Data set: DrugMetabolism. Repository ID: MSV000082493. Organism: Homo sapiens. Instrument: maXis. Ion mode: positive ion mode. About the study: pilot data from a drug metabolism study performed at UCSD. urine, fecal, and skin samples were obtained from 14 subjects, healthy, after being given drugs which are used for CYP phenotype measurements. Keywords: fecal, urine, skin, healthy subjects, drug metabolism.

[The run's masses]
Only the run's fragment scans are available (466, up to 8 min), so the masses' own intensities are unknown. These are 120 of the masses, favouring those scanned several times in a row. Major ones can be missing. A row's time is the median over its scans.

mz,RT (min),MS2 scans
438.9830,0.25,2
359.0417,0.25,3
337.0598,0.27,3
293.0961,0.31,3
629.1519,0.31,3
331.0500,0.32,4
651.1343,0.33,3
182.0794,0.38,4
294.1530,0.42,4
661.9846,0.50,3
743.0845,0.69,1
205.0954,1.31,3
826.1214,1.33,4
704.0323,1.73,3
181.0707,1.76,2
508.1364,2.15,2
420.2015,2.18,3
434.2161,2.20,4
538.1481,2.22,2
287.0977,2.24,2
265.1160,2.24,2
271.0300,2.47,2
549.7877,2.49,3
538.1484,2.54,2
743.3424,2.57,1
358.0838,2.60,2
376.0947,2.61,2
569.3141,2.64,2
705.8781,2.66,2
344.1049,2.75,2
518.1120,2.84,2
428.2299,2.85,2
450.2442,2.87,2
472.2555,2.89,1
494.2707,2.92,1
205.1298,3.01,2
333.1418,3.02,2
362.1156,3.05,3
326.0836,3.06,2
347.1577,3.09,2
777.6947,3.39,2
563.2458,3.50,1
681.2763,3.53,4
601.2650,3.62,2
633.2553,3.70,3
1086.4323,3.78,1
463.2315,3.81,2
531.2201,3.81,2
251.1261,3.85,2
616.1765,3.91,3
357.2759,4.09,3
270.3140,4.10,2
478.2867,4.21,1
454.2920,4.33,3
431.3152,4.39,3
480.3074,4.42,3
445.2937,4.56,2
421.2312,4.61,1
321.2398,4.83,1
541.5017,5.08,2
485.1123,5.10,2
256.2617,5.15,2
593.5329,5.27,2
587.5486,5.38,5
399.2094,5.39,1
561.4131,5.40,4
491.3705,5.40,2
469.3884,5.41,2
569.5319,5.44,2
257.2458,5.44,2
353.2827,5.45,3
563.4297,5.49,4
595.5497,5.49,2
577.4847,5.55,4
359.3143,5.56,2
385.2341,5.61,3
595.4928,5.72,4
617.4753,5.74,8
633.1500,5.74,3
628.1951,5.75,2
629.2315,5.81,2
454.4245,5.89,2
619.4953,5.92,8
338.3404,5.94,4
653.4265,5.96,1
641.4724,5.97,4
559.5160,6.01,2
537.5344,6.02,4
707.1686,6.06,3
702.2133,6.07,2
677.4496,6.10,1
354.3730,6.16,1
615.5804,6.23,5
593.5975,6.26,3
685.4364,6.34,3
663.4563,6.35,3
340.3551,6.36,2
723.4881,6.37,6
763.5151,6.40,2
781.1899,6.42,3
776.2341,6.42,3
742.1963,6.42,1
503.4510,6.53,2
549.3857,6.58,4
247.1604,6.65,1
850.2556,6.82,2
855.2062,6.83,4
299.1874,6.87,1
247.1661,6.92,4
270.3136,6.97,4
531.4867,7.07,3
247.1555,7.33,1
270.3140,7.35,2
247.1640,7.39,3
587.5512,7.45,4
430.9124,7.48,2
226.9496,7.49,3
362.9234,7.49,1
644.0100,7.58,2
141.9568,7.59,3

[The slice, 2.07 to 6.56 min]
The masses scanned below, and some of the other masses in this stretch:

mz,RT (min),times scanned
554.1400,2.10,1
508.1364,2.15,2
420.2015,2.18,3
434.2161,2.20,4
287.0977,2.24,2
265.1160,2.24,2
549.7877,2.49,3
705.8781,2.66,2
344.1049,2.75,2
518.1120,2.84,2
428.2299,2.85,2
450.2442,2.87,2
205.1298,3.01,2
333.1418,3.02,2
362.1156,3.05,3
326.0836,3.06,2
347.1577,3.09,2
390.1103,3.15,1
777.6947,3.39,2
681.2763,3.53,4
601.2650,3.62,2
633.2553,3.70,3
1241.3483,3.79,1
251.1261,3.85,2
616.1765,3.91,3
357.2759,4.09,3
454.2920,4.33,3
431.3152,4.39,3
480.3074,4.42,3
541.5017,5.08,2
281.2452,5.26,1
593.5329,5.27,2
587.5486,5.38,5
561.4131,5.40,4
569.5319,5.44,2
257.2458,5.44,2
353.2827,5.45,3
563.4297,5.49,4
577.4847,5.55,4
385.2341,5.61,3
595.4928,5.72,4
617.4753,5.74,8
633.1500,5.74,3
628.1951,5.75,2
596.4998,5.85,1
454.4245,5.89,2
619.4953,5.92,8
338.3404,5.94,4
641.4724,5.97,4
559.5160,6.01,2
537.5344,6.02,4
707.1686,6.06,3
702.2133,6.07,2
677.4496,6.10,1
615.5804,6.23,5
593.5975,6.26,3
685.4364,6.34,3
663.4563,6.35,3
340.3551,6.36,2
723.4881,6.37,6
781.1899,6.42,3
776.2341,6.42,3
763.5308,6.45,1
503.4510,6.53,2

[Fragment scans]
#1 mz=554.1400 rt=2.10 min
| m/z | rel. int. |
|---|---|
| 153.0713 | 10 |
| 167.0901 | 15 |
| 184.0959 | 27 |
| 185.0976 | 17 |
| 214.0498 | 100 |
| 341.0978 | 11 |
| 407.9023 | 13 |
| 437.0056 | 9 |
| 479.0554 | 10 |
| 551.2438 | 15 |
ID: No confident match or formula.

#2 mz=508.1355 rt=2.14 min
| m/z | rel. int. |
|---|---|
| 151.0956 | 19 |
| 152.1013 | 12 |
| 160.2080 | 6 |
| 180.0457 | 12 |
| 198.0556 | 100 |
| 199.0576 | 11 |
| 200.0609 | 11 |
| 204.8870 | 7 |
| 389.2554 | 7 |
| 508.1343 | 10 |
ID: Best ion formula, uncertain: C22H26N3O9S+.
Fragment ions: 151.0956 = C6H15O4+ | 152.1013 = C4H14N3O3+ | 180.0457 = C9H10NOS+ | 508.1343 = C22H26N3O9S+ (precursor)
Structure candidates for C22H25N3O9S [M+H]+, most likely first: COc1c(C)cnc(CS(=O)c2nc3ccc(OC4OC(C(=O)O)C(O)C(O)C4O)cc3[nH]2)c1C (in silico), p=14% | none of these, p=86%

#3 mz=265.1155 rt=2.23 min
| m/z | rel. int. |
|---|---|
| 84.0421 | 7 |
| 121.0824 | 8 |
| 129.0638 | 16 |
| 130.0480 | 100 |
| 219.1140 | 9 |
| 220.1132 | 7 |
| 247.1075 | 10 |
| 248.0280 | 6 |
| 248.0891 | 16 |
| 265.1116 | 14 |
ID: Likely Phenylacetylglutamine, NC(=O)CCC(NC(=O)Cc1ccccc1)C(=O)O (C13H16N2O4, [M+H]+). Class: Carboxylic acids and derivatives.
Fragment ions: 129.0638 = C5H9N2O2+ (loss of C8H8O2) | 130.0480 = C5H8NO3+ (piece *C(CCC(N)=O)C(=O)O) | 219.1140 = C12H15N2O2+ (loss of CH2O2) | 247.1075 = C13H15N2O3+ (loss of H2O) | 248.0891 = C13H14NO4+ (loss of NH3)
Structure candidates for C13H16N2O4 [M+H]+, most likely first: Phenylacetylglutamine, NC(=O)CCC(NC(=O)Cc1ccccc1)C(=O)O, p=73% | none of these, p=27%

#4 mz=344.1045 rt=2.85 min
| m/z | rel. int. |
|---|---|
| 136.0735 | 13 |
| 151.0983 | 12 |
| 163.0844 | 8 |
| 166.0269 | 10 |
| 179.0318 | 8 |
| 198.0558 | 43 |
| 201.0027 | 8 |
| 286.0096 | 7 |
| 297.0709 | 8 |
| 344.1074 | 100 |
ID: Best ion formula, uncertain: C17H18N3O3S+. A better scan would help confirm this.
Fragment ions: 136.0735 = C8H10NO+ | 163.0844 = C9H11N2O+ (loss of C8H7NO2S) | 297.0709 = C16H13N2O2S+ (loss of CH5NO) | 344.1074 = C17H18N3O3S+ (precursor)

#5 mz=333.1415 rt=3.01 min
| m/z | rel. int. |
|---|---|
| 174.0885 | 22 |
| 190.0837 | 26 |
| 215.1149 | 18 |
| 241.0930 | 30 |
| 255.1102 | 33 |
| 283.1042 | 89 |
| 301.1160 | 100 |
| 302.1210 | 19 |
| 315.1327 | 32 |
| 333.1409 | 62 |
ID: Best ion formula, uncertain: C17H21N2O5+. This spectrum alone may not be enough to confirm it.
Fragment ions: 190.0837 = C11H12NO2+ (loss of C6H9NO3) | 255.1102 = C15H15N2O2+ (loss of C2H6O3) | 283.1042 = C16H15N2O3+ | 301.1160 = C16H17N2O4+ (loss of CH4O) | 315.1327 = C17H19N2O4+ (loss of H2O) | 333.1409 = C17H21N2O5+ (precursor)

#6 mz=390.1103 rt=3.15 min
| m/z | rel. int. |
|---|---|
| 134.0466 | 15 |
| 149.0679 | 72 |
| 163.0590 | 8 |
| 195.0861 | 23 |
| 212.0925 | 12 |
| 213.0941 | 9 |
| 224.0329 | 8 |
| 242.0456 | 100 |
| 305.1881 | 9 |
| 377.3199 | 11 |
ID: Likely COC(=O)c1cnc(CS(=O)c2nc3ccc(OC)cc3[nH]2)c(C)c1OC (C18H19N3O5S, [M+H]+). Class: Benzimidazoles.
Fragment ions: 163.0590 = C6H11O5+
Structure candidates for C18H19N3O5S [M+H]+, most likely first: COC(=O)c1cnc(CS(=O)c2nc3ccc(OC)cc3[nH]2)c(C)c1OC, p=73% | none of these, p=27%

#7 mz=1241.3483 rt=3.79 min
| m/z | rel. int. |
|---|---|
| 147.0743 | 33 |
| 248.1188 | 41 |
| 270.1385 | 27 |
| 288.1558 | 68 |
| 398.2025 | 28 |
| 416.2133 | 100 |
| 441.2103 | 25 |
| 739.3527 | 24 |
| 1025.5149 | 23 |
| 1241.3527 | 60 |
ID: Small ions: 147.0743 C5H11N2O3+.

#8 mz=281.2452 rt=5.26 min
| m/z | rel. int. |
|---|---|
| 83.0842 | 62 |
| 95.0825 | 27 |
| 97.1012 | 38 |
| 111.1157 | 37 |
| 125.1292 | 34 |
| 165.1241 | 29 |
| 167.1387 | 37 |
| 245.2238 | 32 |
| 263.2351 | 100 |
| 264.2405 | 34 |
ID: Ion C18H33O2+, likely [M+H]+ of C18H32O2; structure open.

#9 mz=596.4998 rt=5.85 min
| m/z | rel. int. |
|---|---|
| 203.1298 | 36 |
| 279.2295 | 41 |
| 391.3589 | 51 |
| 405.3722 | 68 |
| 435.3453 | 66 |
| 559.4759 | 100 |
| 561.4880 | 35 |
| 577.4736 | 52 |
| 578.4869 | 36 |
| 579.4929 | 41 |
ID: Precursor loses H2O to 578.4869.

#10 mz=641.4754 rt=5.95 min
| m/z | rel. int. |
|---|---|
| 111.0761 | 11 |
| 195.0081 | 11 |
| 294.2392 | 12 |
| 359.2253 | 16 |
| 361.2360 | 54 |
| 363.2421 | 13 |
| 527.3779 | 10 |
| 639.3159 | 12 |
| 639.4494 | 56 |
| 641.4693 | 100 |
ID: Best ion formula, uncertain: C40H65O6+. A better scan would help confirm this.

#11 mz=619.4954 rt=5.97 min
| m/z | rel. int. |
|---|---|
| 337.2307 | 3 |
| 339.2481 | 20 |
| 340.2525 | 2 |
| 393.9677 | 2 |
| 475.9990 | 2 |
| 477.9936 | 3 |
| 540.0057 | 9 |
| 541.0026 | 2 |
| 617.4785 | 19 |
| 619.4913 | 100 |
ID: Best ion formula, uncertain: C38H67O6+. A better scan would help confirm this.

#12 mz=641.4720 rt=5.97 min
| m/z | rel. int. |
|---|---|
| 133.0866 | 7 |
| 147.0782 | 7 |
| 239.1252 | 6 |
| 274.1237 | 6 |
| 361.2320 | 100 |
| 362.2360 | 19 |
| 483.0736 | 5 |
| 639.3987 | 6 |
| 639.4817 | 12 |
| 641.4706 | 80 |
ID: Best ion formula, uncertain: C40H65O6+. A better scan would help confirm this.
Fragment ions: 147.0782 = C10H11O+ | 239.1252 = C13H19O4+ | 361.2320 = C22H33O4+ | 641.4706 = C40H65O6+ (precursor)

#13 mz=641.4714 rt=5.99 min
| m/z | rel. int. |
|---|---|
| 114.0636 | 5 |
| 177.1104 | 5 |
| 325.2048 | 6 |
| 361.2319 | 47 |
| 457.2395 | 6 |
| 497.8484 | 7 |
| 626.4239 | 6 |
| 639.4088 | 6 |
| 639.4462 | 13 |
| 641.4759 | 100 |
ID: Best ion formula, uncertain: C40H65O6+. A better scan would help confirm this.

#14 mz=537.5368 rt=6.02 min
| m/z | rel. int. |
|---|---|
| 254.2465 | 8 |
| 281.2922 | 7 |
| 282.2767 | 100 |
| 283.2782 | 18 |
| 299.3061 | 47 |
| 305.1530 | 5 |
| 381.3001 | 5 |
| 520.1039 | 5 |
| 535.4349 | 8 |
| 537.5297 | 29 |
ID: [M+H]+ of C34H68N2O2; a weak lead is N-[2-(hexadecanoylamino)ethyl]hexadecanamide, CCCCCCCCCCCCCCCC(=O)NCCNC(=O)CCCCCCCCCCCCCCC or something close to it. Class: Fatty Acyls. A better scan would help confirm this.
Fragment ions: 254.2465 = C16H32NO+ | 281.2922 = C18H37N2+ | 282.2767 = C18H36NO+ | 299.3061 = C18H39N2O+ | 537.5297 = C34H69N2O2+ (precursor)

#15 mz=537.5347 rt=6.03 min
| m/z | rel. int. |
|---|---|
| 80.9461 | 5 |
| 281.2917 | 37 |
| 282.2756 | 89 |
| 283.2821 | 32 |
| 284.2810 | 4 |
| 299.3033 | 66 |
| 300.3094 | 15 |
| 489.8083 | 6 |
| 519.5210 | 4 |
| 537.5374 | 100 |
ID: [M+H]+ of C34H68N2O2; a weak lead is N-[2-(hexadecanoylamino)ethyl]hexadecanamide, CCCCCCCCCCCCCCCC(=O)NCCNC(=O)CCCCCCCCCCCCCCC or something close to it. Class: Fatty Acyls.
Fragment ions: 281.2917 = C18H37N2+ | 282.2756 = C18H36NO+ | 299.3033 = C18H39N2O+ | 519.5210 = C34H67N2O+ (loss of H2O) | 537.5374 = C34H69N2O2+ (precursor)

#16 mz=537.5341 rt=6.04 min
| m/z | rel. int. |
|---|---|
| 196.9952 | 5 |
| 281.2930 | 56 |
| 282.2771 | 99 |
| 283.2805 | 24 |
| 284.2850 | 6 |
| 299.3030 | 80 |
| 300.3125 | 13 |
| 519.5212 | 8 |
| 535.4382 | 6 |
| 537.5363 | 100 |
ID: [M+H]+ of C34H68N2O2; a weak lead is N-[2-(hexadecanoylamino)ethyl]hexadecanamide, CCCCCCCCCCCCCCCC(=O)NCCNC(=O)CCCCCCCCCCCCCCC or something close to it. Class: Fatty Acyls.
Fragment ions: 281.2930 = C18H37N2+ | 282.2771 = C18H36NO+ | 299.3030 = C18H39N2O+ | 519.5212 = C34H67N2O+ (loss of H2O) | 537.5363 = C34H69N2O2+ (precursor)

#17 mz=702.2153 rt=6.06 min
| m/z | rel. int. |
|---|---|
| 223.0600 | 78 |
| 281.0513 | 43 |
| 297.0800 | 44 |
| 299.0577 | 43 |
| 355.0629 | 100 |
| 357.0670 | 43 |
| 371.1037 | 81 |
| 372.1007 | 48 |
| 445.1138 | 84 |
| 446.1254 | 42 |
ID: Reads as siloxane background ion.

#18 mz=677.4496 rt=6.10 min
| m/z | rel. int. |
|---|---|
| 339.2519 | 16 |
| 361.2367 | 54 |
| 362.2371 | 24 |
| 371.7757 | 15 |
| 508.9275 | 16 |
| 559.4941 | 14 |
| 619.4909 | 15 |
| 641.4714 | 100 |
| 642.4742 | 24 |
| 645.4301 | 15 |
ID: Precursor loses HCl to 641.4714.

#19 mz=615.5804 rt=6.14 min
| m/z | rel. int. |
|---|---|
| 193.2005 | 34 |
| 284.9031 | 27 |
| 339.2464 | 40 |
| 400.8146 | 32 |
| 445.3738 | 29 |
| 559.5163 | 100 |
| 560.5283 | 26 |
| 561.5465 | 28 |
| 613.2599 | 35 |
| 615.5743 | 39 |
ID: Best ion formula, uncertain: C38H76N2NaO2+. Another ion of the same compound would help confirm this. Some main peaks are unassigned, so the spectrum may be mixed.

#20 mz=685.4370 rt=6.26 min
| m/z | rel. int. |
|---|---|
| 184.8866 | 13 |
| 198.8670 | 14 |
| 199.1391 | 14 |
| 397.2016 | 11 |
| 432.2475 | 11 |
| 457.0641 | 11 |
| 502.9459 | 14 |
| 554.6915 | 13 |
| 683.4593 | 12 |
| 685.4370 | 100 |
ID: Composition C42H63NaO4P+; not identified further. Another ion of the same compound would help confirm this. Some main peaks are unassigned, so the spectrum may be mixed.

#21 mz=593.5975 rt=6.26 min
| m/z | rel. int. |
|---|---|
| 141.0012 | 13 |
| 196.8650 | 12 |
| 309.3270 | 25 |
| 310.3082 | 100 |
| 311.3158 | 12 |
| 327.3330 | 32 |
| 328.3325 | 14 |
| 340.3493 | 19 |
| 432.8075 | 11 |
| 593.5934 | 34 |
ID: Best ion formula, uncertain: C38H77N2O2+.
Fragment ions: 309.3270 = C20H41N2+ | 310.3082 = C20H40NO+ | 327.3330 = C20H43N2O+ | 593.5934 = C38H77N2O2+ (precursor)
Structure candidates for C38H76N2O2 [M+H]+, most likely first: CCCCCCCCCCCCCCCCCC(=O)NCCNC(=O)CCCCCCCCCCCCCCCCC, p=49% | CC(C)CCCCCCCCCCCCCCC(=O)NCCNC(=O)CCCCCCCCCCCCCCC(C)C, p=4% | none of these, p=47%

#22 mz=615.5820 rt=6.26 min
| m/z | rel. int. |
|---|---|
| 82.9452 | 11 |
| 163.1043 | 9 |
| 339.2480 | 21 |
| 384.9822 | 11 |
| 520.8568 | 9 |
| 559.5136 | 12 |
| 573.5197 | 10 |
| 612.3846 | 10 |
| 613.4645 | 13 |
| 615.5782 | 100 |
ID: Best ion formula, uncertain: C38H76N2NaO2+. Another ion of the same compound would help confirm this.

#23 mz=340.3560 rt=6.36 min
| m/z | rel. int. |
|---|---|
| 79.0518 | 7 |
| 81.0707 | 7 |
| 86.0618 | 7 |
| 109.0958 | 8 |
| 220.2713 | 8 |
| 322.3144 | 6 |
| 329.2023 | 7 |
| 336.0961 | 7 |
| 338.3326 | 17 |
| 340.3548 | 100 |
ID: Best ion formula, uncertain: C22H46NO+. A better scan would help confirm this.

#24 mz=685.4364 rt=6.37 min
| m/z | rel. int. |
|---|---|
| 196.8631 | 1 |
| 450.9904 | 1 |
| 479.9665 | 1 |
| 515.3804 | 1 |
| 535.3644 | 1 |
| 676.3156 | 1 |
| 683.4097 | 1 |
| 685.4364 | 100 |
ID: Composition C42H63NaO4P+; not identified further. Another ion of the same compound would help confirm this.

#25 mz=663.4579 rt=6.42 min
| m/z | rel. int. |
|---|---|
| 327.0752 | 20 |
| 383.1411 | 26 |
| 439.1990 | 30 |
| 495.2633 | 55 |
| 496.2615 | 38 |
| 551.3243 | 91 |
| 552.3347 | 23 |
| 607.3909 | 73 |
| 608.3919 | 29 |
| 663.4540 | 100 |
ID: C42H63O4P, [M+H]+: Tris(2,4-di-tert-butylphenyl)phosphate or an isomer (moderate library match). CC(C)(C)c1ccc(OP(=O)(Oc2ccc(C(C)(C)C)cc2C(C)(C)C)Oc2ccc(C(C)(C)C)cc2C(C)(C)C)c(C(C)(C)C)c1. Compound class: Organic acids and derivatives > Organic phosphoric acids and derivatives.
Fragment ions: 327.0752 = C18H16O4P+ | 383.1411 = C22H24O4P+ | 439.1990 = C26H32O4P+ | 495.2633 = C30H40O4P+ (loss of C12H24) | 551.3243 = C34H48O4P+ (loss of C8H16) | 607.3909 = C38H56O4P+ (loss of C4H8) | 663.4540 = C42H64O4P+ (precursor)

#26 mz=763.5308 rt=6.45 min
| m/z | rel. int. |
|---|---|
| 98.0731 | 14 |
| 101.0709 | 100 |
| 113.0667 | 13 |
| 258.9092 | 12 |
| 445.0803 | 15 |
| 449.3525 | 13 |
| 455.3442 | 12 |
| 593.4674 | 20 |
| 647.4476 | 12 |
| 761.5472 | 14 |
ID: A weak lead: SM 38:7;O3, C43H75N2O7P, [M+H]+. A better scan would help confirm this.
Fragment ions: 101.0709 = C4H9N2O+ | 647.4476 = C37H64N2O5P+ (loss of C6H12O2)

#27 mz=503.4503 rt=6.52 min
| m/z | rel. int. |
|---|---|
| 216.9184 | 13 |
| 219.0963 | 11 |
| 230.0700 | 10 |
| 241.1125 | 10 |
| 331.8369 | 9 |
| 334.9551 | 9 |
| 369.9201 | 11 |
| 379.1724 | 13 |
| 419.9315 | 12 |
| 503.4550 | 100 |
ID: Best ion formula, uncertain: C30H60N2NaO2+. Another ion of the same compound would help confirm this.

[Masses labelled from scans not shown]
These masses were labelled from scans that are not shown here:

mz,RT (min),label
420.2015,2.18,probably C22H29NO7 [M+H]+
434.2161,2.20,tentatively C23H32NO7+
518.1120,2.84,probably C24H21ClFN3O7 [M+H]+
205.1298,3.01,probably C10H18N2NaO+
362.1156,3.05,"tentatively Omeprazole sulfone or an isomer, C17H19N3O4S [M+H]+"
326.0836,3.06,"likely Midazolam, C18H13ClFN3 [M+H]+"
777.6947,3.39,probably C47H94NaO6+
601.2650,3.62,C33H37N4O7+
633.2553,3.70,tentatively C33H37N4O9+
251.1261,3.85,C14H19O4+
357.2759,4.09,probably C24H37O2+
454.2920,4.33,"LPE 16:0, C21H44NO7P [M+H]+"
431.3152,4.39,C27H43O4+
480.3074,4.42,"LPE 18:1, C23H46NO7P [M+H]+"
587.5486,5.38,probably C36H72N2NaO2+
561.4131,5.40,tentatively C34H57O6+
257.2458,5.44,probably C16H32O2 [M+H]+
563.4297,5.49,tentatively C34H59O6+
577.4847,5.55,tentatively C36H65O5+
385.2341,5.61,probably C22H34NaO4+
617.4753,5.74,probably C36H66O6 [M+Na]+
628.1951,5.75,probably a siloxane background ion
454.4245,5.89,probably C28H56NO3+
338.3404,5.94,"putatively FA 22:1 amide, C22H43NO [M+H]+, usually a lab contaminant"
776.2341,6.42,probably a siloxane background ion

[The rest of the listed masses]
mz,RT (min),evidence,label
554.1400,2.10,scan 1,unknown
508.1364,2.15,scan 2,tentatively C22H26N3O9S+
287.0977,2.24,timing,probably [M+Na]+ of the molecule that gives 265.1160 (likely Phenylacetylglutamine)
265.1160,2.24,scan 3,"likely Phenylacetylglutamine, C13H16N2O4 [M+H]+"
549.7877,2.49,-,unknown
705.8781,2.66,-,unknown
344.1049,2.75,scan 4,tentatively C17H18N3O3S+
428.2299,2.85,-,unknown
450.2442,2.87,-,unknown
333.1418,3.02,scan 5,tentatively C17H21N2O5+
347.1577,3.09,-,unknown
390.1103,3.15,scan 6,"likely COC(=O)c1cnc(CS(=O)c2nc3ccc(OC)cc3[nH]2)c(C)c1OC, C18H19N3O5S [M+H]+"
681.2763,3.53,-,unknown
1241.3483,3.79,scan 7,unknown
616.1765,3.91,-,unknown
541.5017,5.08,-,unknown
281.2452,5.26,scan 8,probably C18H32O2 [M+H]+
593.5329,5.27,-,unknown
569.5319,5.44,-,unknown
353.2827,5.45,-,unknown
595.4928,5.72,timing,probably [M+H]+ of the molecule that gives 617.4753 (C36H66O6)
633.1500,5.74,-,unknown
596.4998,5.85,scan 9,unknown
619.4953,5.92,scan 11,tentatively C38H67O6+
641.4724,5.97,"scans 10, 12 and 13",tentatively C40H65O6+
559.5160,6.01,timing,"probably [M+Na]+ of the molecule that gives 537.5344 (tentatively N-[2-(hexadecanoylamino)ethyl]hexadecanamide or an isomer), usually a lab contaminant"
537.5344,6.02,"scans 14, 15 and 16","tentatively N-[2-(hexadecanoylamino)ethyl]hexadecanamide or an isomer, C34H68N2O2 [M+H]+, usually a lab contaminant"
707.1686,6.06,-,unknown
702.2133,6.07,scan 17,probably a siloxane background ion
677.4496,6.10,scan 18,unknown
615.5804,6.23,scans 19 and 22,tentatively C38H76N2NaO2+ (the spectrum may be mixed)
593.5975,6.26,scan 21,tentatively C38H77N2O2+
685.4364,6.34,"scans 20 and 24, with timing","probably [M+Na]+ of the molecule that gives 663.4563 (tentatively Tris(2,4-di-tert-butylphenyl)phosphate or an isomer), usually a lab contaminant"
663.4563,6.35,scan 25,"tentatively Tris(2,4-di-tert-butylphenyl)phosphate or an isomer, C42H63O4P [M+H]+, usually a lab contaminant"
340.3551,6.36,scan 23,tentatively C22H46NO+
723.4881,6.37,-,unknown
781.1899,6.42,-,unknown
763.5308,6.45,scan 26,"tentatively SM 38:7;O3, C43H75N2O7P [M+H]+"
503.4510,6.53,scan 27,tentatively C30H60N2NaO2+

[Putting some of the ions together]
- At 2.24 min, 2 masses probably come from one molecule, likely Phenylacetylglutamine (C13H16N2O4): 265.1160 [M+H]+ and 287.0977 [M+Na]+.
- At 5.74 min, 2 masses probably come from one molecule, C36H66O6: 617.4753 [M+Na]+ and 595.4928 [M+H]+.
- At 6.02 min, 2 masses probably come from one molecule, tentatively N-[2-(hexadecanoylamino)ethyl]hexadecanamide or an isomer (C34H68N2O2), usually a lab contaminant: 537.5344 [M+H]+ and 559.5160 [M+Na]+.
- At 6.35 min, 2 masses probably come from one molecule, tentatively Tris(2,4-di-tert-butylphenyl)phosphate or an isomer (C42H63O4P), usually a lab contaminant: 663.4563 [M+H]+ and 685.4364 [M+Na]+.